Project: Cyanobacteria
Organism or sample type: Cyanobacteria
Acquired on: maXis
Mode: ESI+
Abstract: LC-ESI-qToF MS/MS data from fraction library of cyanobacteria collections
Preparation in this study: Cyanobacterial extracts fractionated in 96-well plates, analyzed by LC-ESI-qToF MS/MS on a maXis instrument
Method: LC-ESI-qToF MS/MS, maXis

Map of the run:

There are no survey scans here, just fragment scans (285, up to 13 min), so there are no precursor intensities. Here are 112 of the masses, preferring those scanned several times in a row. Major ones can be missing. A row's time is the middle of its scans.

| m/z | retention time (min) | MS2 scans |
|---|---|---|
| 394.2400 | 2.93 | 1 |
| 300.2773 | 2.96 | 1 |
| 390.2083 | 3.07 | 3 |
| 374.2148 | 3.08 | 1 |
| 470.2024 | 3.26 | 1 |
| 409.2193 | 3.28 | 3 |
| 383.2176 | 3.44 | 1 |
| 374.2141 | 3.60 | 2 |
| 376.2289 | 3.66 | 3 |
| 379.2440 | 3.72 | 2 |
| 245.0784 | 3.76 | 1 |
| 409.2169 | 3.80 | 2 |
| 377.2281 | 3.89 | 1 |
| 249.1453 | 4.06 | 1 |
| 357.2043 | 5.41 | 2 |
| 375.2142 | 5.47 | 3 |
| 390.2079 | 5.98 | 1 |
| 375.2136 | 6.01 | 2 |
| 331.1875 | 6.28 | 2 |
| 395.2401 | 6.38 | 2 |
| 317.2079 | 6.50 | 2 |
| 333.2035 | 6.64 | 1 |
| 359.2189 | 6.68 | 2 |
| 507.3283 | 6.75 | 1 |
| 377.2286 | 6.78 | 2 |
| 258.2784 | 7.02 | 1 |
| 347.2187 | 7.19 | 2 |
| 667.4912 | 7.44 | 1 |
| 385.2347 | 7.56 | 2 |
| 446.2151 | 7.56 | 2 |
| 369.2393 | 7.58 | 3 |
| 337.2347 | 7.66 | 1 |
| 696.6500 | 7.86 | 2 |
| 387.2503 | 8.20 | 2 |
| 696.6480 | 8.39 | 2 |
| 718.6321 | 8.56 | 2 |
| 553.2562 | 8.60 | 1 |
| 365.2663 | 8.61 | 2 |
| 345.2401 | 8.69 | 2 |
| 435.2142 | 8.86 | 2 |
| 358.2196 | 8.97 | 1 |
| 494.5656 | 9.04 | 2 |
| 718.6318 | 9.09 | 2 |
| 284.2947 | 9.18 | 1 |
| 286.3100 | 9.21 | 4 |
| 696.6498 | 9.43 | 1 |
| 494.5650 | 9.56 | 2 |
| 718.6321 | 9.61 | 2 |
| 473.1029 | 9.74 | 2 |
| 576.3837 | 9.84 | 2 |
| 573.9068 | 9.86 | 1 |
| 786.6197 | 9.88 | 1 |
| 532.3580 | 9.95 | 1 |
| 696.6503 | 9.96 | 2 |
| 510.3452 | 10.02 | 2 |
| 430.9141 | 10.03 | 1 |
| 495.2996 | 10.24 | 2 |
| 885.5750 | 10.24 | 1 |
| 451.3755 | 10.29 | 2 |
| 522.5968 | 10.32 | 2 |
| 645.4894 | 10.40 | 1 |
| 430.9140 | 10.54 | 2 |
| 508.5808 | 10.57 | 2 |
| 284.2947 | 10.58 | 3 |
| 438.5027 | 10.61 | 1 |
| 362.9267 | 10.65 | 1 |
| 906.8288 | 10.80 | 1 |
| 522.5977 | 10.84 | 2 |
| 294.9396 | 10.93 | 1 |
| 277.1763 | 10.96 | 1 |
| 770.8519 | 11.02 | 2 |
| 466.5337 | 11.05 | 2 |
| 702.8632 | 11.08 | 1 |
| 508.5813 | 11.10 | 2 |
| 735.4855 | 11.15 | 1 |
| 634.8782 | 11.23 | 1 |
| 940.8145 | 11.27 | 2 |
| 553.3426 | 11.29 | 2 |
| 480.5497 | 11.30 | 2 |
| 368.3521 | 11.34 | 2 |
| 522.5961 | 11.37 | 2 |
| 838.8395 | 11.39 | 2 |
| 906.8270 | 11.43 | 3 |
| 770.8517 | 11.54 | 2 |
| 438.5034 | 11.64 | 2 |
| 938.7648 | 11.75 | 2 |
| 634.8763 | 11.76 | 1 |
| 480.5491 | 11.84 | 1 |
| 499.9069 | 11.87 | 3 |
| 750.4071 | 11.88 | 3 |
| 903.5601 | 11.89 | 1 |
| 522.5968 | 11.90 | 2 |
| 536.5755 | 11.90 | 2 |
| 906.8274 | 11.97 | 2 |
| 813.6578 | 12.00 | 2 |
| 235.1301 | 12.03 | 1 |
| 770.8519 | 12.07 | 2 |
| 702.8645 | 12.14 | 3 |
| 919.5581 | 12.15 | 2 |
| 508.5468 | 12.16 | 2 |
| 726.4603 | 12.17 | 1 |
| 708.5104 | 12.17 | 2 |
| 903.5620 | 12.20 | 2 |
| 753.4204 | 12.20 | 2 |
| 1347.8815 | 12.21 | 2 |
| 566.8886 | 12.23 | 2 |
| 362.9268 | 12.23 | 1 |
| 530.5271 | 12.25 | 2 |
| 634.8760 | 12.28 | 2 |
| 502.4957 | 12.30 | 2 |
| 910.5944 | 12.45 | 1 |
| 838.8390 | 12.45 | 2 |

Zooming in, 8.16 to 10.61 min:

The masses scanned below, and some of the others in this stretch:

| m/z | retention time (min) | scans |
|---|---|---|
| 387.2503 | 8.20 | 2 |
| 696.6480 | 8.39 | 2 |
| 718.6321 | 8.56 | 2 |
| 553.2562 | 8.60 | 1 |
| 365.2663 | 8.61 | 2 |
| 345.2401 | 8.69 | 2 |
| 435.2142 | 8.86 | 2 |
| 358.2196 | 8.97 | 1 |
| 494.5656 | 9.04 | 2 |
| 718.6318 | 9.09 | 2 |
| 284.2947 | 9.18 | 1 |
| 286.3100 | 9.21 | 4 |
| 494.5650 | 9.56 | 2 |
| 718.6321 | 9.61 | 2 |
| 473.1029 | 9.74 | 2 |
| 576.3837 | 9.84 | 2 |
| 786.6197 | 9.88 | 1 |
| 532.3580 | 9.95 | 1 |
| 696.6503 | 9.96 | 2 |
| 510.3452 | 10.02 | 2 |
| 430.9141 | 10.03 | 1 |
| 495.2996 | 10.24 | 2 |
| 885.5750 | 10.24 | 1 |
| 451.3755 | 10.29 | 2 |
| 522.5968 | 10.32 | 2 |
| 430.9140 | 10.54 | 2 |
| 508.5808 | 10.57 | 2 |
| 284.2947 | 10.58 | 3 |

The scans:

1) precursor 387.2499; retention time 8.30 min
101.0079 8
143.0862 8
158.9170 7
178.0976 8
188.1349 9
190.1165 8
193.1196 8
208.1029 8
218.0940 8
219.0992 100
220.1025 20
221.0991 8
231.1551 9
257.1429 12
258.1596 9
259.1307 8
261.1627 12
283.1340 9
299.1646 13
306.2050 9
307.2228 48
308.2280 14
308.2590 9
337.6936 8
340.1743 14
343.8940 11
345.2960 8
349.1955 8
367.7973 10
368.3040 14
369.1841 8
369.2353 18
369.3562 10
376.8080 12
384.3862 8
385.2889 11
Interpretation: Ion formula probably C22H36NaO4+. Confidence 0.66.
Peak formulas, by exact mass: 143.0862 C11H11+; 193.1196 C10H18NaO2+ (C12H18O2 lost); 259.1307 C14H20NaO3+ (C8H16O lost); 299.1646 C17H24NaO3+ (C5H12O lost); 307.2228 C17H32NaO3+ (C5H4O lost)
Structure candidates for C22H36O4 [M+Na]+, most likely first: Ciprostene (calcium salt), CCCCCC(O)C=CC1C(O)CC2(C)CC(=CCCCC(=O)O)CC12, p=0.24; something else, p=0.76

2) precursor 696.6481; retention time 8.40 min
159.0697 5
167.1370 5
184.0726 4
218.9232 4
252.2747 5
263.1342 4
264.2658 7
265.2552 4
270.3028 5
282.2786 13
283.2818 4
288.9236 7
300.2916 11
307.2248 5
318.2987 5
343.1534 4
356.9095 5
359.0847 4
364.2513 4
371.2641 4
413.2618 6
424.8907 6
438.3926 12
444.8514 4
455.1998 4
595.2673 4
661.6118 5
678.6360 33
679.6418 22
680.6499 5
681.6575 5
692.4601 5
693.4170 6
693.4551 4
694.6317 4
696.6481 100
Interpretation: Likely the lipid Cer 43:1;O4 (C43H85NO5, [M+H]+).

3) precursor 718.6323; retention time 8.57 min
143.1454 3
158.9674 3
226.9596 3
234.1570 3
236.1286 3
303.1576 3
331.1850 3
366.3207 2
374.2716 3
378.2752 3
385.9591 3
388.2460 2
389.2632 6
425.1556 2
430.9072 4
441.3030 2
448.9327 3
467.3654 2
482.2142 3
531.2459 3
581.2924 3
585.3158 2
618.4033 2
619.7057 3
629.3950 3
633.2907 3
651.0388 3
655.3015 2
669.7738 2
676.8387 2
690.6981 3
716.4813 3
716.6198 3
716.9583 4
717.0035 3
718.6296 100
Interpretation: Ion formula probably C43H85NNaO5+. Another ion of the same compound would help confirm this.

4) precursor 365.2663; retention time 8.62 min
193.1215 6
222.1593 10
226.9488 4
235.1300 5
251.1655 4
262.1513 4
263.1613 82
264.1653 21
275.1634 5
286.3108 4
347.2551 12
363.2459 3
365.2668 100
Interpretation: Ion formula probably C20H38NaO4+. Confidence 0.67.
Peak formulas, by exact mass: 235.1300 C12H20NaO3+ (C8H18O lost); 263.1613 C14H24NaO3+ (C6H14O lost); 347.2551 C20H36NaO3+ (H2O lost); 365.2668 C20H38NaO4+ precursor

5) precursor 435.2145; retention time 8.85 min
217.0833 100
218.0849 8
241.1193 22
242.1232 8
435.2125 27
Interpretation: Ion formula probably C25H32NaO5+. Confidence 0.67.

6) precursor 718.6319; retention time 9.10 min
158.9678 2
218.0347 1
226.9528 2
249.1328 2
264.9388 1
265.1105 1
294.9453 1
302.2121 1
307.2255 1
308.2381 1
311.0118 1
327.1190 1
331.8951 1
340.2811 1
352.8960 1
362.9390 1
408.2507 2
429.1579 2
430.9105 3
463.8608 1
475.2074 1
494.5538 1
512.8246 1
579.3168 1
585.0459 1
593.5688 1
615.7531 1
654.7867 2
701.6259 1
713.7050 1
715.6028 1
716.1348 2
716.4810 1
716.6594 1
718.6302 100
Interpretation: Ion formula probably C43H85NNaO5+. Another ion of the same compound would help confirm this.

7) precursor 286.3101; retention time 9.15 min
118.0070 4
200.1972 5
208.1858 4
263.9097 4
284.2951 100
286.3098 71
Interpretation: Ion formula probably C18H40NO+. A better scan would help confirm this.

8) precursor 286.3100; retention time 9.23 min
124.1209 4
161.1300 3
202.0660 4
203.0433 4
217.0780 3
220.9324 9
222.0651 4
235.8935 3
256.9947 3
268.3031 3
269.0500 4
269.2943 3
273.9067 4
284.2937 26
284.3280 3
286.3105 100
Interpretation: Ion formula C18H40NO+; adduct and structure open. A better scan would help confirm this.

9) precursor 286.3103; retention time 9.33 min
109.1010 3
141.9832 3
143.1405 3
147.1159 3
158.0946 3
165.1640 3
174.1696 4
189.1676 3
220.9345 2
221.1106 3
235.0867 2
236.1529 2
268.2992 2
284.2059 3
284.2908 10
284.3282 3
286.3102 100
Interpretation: Ion formula probably C18H40NO+. A better scan would help confirm this.

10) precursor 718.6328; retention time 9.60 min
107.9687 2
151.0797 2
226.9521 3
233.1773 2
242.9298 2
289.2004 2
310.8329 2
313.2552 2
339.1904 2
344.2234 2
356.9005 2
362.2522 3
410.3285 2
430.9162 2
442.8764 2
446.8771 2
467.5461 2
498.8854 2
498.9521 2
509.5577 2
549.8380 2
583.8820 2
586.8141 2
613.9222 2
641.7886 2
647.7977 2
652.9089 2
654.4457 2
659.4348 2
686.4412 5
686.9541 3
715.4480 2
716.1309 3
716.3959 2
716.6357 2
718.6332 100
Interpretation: Ion formula probably C43H85NNaO5+. Another ion of the same compound would help confirm this.

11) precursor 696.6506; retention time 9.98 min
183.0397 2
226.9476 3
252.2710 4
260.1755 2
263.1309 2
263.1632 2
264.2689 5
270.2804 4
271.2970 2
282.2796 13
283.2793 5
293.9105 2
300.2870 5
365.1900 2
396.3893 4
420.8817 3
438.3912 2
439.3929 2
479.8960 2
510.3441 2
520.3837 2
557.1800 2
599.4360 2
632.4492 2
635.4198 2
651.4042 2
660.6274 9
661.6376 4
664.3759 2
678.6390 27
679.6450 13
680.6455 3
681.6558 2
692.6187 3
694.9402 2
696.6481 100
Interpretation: Likely the lipid Cer 43:1;O4 (C43H85NO5, [M+H]+). Confidence 0.74.
Peak formulas, by exact mass: 252.2710 C17H34N+; 263.1632 C16H23O3+; 264.2689 C18H34N+; 270.2804 C17H36NO+; 271.2970 C18H39O+; 282.2796 C18H36NO+; 300.2870 C18H38NO2+; 438.3912 C27H52NO3+; 660.6274 C43H82NO3+ (2 H2O lost); 678.6390 C43H84NO4+ (H2O lost); 696.6481 C43H86NO5+ precursor

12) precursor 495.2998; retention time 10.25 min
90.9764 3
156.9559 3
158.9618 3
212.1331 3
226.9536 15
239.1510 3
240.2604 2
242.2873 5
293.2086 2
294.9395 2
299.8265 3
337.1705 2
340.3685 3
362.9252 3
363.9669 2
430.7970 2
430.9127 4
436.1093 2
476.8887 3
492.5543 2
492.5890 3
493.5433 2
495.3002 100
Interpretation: Ion formula C29H45NaO3P+; adduct and structure open. Another ion of the same compound would help confirm this.

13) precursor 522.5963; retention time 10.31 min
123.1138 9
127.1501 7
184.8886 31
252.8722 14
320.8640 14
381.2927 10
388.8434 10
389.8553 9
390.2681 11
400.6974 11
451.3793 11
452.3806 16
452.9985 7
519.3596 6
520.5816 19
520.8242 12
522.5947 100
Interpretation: Ion formula probably C36H76N+. A better scan would help confirm this. Some main peaks are unassigned, so the spectrum may be mixed.

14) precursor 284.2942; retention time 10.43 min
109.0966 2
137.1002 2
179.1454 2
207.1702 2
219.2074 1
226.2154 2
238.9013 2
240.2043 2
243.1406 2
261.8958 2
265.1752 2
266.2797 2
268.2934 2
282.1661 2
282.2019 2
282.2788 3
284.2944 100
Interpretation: Ion formula probably C18H38NO+.

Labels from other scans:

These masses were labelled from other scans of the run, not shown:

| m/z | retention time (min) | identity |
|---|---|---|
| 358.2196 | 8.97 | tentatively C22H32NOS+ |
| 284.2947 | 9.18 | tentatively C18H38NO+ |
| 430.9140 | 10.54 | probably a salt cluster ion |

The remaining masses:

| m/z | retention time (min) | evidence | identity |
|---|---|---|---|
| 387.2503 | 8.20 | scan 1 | tentatively C22H36NaO4+ |
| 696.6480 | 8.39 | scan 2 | likely Cer 43:1;O4, C43H85NO5 [M+H]+ |
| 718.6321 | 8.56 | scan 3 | tentatively C43H85NNaO5+ |
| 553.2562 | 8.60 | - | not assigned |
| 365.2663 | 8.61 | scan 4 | tentatively C20H38NaO4+ |
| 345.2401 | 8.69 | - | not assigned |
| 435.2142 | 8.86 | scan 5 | tentatively C25H32NaO5+ |
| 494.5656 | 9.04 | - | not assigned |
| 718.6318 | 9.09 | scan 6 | tentatively C43H85NNaO5+ |
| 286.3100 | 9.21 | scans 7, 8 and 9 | tentatively C18H40NO+ |
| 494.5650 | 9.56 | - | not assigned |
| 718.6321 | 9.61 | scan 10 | tentatively C43H85NNaO5+ |
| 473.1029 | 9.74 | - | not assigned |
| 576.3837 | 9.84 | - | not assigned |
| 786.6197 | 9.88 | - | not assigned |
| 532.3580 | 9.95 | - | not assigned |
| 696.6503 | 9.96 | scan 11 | likely Cer 43:1;O4, C43H85NO5 [M+H]+ |
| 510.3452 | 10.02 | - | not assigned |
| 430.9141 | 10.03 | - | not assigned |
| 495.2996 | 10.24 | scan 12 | probably C29H45NaO3P+ |
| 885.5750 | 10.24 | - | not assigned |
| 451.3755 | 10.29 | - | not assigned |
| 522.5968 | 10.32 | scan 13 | tentatively C36H76N+ (the spectrum may be mixed) |
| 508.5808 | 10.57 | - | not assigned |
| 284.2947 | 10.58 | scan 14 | tentatively C18H38NO+ |